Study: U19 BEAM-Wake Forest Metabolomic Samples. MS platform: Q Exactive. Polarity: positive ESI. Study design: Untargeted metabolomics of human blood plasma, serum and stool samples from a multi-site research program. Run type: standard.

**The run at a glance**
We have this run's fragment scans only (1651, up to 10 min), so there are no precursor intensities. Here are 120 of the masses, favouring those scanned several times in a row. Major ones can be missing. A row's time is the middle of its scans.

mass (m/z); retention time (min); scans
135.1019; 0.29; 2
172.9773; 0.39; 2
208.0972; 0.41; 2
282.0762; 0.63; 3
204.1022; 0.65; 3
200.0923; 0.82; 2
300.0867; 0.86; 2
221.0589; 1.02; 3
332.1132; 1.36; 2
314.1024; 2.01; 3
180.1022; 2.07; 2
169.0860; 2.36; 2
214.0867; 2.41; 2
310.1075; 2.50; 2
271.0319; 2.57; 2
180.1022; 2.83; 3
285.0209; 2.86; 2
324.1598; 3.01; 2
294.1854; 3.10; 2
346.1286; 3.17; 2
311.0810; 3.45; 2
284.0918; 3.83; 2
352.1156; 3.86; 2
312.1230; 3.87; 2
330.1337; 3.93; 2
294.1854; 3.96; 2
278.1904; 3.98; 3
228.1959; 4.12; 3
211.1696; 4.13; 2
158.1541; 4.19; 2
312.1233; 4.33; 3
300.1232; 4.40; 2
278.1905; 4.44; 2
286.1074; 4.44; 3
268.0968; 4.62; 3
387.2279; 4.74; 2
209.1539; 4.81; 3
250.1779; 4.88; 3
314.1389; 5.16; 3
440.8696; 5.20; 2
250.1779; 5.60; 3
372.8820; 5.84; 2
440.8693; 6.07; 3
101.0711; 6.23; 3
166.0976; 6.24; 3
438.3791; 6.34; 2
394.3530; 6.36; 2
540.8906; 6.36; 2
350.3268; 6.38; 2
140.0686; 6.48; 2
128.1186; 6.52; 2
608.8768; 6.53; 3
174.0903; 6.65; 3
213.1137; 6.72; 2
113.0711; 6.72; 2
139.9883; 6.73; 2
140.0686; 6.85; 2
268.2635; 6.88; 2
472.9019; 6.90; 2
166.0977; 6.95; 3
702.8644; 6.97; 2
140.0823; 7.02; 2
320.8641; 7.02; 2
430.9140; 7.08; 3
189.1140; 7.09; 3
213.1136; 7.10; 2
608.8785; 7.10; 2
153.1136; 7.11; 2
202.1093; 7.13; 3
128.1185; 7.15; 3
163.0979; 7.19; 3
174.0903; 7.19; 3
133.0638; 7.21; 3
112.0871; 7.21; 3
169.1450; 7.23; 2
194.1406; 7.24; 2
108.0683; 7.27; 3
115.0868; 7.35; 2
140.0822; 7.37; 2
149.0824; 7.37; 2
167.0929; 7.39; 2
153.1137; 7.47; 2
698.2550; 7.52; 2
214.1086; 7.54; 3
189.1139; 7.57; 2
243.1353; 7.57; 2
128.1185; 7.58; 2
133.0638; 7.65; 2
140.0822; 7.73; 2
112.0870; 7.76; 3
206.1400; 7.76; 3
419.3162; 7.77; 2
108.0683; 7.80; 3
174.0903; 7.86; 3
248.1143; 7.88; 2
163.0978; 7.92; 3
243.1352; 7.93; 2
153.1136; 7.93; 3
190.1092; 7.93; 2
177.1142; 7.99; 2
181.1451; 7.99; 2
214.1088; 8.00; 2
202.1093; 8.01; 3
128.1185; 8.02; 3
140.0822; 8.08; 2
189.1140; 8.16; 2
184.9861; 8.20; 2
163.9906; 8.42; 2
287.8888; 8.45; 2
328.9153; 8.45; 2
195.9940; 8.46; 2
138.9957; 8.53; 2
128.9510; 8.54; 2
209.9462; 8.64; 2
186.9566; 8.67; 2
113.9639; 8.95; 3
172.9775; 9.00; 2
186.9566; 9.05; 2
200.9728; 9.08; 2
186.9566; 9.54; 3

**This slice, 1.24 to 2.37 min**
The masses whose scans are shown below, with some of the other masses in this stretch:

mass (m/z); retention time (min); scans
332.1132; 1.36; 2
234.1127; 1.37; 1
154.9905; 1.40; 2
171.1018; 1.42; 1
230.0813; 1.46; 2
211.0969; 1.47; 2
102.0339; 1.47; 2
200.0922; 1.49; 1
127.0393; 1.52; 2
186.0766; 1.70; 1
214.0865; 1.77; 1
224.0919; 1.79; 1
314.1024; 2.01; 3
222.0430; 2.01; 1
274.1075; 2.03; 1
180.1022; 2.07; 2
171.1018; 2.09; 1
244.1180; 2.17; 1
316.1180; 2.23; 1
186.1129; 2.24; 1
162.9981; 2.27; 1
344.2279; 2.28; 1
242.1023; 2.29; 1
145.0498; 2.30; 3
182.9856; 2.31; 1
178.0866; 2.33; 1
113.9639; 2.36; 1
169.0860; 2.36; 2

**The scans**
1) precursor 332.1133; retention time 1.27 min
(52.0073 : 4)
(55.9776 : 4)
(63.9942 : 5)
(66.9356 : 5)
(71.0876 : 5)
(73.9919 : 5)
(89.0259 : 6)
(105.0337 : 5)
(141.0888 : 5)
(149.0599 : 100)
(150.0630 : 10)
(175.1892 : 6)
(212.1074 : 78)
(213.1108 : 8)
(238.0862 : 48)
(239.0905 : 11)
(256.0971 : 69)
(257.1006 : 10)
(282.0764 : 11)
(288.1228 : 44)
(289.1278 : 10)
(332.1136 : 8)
Best ion formula, uncertain: C17H18NO6+.
Annotated peaks:
- 105.0337 C7H5O+
- 149.0599 C9H9O2+
- 212.1074 C14H14NO+
- 238.0862 C15H12NO2+
- 256.0971 C15H14NO3+
- 282.0764 C16H12NO4+
- 288.1228 C16H18NO4+
- 332.1136 C17H18NO6+ (precursor)

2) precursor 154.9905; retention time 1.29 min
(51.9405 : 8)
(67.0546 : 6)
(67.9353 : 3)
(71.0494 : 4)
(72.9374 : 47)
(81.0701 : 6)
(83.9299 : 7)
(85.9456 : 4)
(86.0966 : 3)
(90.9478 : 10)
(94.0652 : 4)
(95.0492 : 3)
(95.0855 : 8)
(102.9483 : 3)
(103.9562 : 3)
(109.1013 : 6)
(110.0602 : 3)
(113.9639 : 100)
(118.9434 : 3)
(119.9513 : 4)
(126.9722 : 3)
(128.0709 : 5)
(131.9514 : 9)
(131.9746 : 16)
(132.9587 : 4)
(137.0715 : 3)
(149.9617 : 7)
Likely inorganic or metal-containing ion.

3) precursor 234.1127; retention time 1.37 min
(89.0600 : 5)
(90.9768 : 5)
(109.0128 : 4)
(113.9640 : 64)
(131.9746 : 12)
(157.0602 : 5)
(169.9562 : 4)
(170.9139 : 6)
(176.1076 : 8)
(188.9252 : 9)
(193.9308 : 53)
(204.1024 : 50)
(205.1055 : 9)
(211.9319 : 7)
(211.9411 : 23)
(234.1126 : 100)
Ion formula C13H16NO3+; adduct and structure open. A better scan would help confirm this. Some main peaks are unassigned, so the spectrum may be mixed.

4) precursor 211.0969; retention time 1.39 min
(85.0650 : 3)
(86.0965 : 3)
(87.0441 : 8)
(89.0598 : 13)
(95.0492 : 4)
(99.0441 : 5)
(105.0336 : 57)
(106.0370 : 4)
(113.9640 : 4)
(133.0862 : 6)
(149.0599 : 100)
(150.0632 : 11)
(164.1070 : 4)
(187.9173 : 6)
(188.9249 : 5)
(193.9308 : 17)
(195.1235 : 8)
[M+H]+ of C11H14O4; a weak lead is 2-(2-Hydroxyethoxy)ethyl benzoate, O=C(OCCOCCO)c1ccccc1 or something close to it. Class: Benzene and substituted derivatives.
Chance of each structure for C11H14O4 [M+H]+:
- 2-(2-Hydroxyethoxy)ethyl benzoate, O=C(OCCOCCO)c1ccccc1: 43%
- not listed: 57%
Annotated peaks:
- 87.0441 C4H7O2+
- 89.0598 C4H9O2+
- 95.0492 C6H7O+
- 99.0441 C5H7O2+
- 105.0336 C7H5O+
- 149.0599 C9H9O2+

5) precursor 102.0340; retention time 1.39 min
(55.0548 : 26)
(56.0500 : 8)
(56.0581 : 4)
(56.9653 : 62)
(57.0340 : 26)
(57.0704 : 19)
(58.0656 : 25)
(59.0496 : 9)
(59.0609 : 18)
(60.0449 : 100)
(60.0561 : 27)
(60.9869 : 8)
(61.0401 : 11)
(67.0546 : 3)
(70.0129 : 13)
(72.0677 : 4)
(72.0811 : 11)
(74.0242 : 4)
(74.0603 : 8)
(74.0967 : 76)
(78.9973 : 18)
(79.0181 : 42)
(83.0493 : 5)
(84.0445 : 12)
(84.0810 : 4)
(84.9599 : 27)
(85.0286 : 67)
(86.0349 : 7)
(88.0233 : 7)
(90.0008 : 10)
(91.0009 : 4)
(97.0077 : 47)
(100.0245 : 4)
Formula: undetermined. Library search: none.

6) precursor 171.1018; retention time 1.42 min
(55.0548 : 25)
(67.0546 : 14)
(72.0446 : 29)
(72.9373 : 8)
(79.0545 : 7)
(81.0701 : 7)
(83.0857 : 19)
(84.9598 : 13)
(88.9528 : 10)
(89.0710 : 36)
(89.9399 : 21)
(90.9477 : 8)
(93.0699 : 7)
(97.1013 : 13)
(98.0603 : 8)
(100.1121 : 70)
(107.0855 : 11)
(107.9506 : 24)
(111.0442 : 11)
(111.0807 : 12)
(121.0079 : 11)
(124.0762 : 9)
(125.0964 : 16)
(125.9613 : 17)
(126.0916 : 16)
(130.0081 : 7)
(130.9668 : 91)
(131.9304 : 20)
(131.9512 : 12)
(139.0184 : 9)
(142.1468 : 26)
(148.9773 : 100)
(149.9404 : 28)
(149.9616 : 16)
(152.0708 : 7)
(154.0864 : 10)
Ion C9H15O3+, likely [M+H]+ of C9H14O3; structure open. Some main peaks are unassigned, so the spectrum may be mixed.

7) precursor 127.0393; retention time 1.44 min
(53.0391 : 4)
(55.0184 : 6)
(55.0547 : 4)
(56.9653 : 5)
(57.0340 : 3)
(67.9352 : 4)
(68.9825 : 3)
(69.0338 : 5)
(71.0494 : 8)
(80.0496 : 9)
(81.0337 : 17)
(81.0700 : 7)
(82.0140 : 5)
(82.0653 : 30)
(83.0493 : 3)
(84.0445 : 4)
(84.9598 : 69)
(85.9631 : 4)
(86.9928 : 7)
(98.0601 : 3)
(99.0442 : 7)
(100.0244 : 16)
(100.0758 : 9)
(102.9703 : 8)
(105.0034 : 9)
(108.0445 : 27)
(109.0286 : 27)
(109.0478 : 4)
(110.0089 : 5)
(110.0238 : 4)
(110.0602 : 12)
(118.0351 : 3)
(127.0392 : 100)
Best ion formula, uncertain: C6H7O3+. A better scan would help confirm this.

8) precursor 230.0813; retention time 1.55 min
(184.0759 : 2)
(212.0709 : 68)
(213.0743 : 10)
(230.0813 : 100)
Ion formula C13H12NO3+; adduct and structure open.
Annotated peaks:
- 212.0709 C13H10NO2+
- 230.0813 C13H12NO3+ (precursor)

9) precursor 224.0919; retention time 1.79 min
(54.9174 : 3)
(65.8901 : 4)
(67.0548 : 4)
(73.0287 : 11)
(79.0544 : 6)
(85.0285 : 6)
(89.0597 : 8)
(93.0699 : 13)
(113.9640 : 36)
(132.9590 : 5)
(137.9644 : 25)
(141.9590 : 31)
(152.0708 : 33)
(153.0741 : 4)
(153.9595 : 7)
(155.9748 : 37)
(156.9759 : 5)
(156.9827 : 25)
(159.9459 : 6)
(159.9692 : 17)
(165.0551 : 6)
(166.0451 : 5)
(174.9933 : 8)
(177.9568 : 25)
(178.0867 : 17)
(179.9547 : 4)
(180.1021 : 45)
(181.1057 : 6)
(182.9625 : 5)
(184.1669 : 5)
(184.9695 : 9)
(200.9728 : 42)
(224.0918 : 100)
Best ion formula, uncertain: C11H14NO4+.

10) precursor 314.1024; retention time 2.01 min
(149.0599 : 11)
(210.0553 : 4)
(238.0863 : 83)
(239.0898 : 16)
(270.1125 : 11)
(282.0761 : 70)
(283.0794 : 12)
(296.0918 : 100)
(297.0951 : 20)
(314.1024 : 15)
Ion C17H16NO5+, likely [M+H]+ of C17H15NO5; structure open.
Annotated peaks:
- 149.0599 C9H9O2+
- 210.0553 C13H8NO2+
- 238.0863 C15H12NO2+
- 270.1125 C16H16NO3+
- 282.0761 C16H12NO4+
- 296.0918 C17H14NO4+
- 314.1024 C17H16NO5+ (precursor)

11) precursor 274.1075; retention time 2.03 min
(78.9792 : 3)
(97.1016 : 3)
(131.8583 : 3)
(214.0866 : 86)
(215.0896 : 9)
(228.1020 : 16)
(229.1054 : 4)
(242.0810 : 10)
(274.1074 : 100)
Ion C15H16NO4+, likely [M+H]+ of C15H15NO4; structure open.
Chance of each structure for C15H15NO4 [M+H]+:
- Pyrenoline A, COC1CC(=O)c2c(cc3cc(C)ncc3c2O)C1O: 11%
- not listed: 89%
Annotated peaks:
- 214.0866 C13H12NO2+
- 228.1020 C14H14NO2+
- 242.0810 C14H12NO3+
- 274.1074 C15H16NO4+ (precursor)

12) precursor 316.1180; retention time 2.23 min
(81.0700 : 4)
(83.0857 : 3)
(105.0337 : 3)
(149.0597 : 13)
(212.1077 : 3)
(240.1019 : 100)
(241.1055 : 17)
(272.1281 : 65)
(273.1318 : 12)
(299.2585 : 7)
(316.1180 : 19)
Best ion formula, uncertain: C17H18NO5+.
Annotated peaks:
- 81.0700 C6H9+
- 149.0597 C9H9O2+
- 240.1019 C15H14NO2+
- 272.1281 C16H18NO3+
- 316.1180 C17H18NO5+ (precursor)

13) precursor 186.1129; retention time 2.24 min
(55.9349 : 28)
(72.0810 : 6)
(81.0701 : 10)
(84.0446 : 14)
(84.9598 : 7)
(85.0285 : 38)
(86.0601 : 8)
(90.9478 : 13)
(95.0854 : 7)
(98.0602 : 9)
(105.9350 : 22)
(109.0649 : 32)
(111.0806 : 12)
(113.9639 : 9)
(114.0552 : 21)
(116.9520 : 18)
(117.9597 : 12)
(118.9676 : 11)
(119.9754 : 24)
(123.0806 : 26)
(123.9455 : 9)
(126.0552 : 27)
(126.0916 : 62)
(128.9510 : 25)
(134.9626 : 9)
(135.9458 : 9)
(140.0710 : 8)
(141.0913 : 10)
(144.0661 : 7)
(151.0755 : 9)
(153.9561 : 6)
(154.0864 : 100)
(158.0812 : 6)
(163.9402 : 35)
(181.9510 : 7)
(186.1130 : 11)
Best ion formula, uncertain: C9H16NO3+. This ion alone may not settle the call.
Annotated peaks:
- 81.0701 C6H9+
- 85.0285 C4H5O2+
- 95.0854 C7H11+
- 109.0649 C7H9O+
- 111.0806 C7H11O+
- 123.0806 C8H11O+
- 141.0913 C8H13O2+
- 151.0755 C9H11O2+
- 154.0864 C8H12NO2+
- 158.0812 C7H12NO3+
- 186.1130 C9H16NO3+ (precursor)

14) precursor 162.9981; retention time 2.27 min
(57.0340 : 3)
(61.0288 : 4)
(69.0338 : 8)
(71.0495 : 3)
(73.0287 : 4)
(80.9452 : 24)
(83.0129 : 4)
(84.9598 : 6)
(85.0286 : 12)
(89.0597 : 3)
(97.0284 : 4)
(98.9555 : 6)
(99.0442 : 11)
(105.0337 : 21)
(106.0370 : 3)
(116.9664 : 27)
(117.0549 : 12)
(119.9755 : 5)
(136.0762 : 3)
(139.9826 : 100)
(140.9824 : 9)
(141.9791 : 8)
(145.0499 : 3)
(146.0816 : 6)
Likely inorganic or metal-containing ion.

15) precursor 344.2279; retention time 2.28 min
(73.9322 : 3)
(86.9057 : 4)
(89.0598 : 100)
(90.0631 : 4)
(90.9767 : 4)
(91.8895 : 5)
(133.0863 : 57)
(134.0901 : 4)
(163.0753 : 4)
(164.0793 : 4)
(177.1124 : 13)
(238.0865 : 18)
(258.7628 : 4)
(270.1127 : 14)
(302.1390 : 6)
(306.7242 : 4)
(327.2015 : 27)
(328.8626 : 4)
Best structure, with high confidence: heptaethylene glycol, OCCOCCOCCOCCOCCOCCOCCO (C14H30O8, [M+NH4]+). Class: Organooxygen compounds. A better scan would help confirm this.
Chance of each structure for C14H30O8 [M+NH4]+:
- heptaethylene glycol, OCCOCCOCCOCCOCCOCCOCCO: 92%
- not listed: 8%
Annotated peaks:
- 89.0598 C4H9O2+
- 133.0863 C6H13O3+
- 163.0753 C10H11O2+
- 177.1124 C8H17O4+
- 327.2015 C14H31O8+

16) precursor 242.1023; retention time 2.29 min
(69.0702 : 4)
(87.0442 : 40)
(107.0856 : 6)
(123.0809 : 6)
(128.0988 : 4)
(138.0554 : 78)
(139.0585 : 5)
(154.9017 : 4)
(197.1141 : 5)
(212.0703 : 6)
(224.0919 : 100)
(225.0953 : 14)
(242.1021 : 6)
Ion C11H16NO5+, likely [M+H]+ of C11H15NO5; structure open.
Annotated peaks:
- 69.0702 C5H9+
- 87.0442 C4H7O2+
- 107.0856 C8H11+
- 123.0809 C8H11O+
- 138.0554 C7H8NO2+
- 224.0919 C11H14NO4+
- 242.1021 C11H16NO5+ (precursor)

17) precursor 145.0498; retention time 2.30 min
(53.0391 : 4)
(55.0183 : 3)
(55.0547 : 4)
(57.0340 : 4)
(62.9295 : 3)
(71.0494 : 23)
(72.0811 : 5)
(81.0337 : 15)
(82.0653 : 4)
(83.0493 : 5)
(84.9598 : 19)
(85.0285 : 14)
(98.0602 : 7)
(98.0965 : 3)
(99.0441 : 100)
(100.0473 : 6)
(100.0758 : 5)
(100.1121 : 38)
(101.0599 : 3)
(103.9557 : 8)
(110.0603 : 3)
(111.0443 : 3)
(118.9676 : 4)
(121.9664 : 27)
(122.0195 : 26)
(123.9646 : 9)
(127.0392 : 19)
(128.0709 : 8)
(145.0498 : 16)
Ion formula C6H9O4+; adduct and structure open.
Annotated peaks:
- 55.0547 C4H7+
- 71.0494 C4H7O+
- 81.0337 C5H5O+
- 83.0493 C5H7O+
- 85.0285 C4H5O2+
- 99.0441 C5H7O2+
- 127.0392 C6H7O3+
- 145.0498 C6H9O4+ (precursor)

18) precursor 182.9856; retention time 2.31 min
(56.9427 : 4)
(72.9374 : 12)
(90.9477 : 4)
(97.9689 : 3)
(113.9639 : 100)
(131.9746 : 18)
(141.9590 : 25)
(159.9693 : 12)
Likely inorganic or metal-containing ion.

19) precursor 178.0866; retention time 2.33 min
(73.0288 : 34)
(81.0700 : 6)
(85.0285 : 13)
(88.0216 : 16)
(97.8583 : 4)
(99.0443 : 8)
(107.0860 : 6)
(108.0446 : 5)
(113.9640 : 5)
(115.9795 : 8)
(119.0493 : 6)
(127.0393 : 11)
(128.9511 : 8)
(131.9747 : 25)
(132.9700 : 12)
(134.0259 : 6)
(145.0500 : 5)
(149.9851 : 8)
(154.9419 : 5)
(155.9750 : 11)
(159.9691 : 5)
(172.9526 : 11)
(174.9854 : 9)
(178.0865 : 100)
Fragments with one fitting formula: 108.0446 C6H6NO+, 107.0860 C8H11+, 99.0443 C5H7O2+, 85.0285 C4H5O2+, 81.0700 C6H9+, 73.0288 C3H5O2+. Formula: undetermined. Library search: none.

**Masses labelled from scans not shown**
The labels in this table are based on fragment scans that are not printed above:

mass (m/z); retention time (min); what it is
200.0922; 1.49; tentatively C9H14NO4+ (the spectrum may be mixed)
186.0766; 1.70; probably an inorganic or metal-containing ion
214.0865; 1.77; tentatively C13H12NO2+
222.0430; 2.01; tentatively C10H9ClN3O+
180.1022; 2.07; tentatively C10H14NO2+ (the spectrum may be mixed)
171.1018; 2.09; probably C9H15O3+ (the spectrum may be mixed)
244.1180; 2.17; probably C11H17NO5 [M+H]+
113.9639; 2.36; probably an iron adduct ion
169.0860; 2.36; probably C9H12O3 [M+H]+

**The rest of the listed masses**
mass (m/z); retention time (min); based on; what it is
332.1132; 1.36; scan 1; tentatively C17H18NO6+
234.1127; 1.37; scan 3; probably C13H16NO3+ (the spectrum may be mixed)
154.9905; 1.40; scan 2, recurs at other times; probably an inorganic or metal-containing ion (perhaps background, or a peak's tail)
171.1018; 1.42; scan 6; probably C9H14O3 [M+H]+ (the spectrum may be mixed)
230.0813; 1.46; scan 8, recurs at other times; C13H12NO3+ (perhaps background, or a peak's tail)
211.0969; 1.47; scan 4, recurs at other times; tentatively 2-(2-Hydroxyethoxy)ethyl benzoate or an isomer, C11H14O4 [M+H]+, usually a lab contaminant (perhaps background, or a peak's tail)
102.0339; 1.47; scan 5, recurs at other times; unlabelled (perhaps background, or a peak's tail)
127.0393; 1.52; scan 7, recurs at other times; tentatively C6H7O3+ (perhaps background, or a peak's tail)
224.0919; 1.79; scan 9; tentatively C11H14NO4+
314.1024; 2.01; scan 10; probably C17H15NO5 [M+H]+
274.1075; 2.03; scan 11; probably C15H15NO4 [M+H]+
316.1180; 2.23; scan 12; tentatively C17H18NO5+
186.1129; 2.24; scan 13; tentatively C9H16NO3+
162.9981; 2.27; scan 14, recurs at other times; probably an inorganic or metal-containing ion (perhaps background, or a peak's tail)
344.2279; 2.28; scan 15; likely heptaethylene glycol, C14H30O8 [M+NH4]+, usually a lab contaminant
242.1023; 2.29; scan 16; probably C11H15NO5 [M+H]+
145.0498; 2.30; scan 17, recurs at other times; C6H9O4+ (perhaps background, or a peak's tail)
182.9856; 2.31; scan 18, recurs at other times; probably an inorganic or metal-containing ion (perhaps background, or a peak's tail)
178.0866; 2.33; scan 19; unlabelled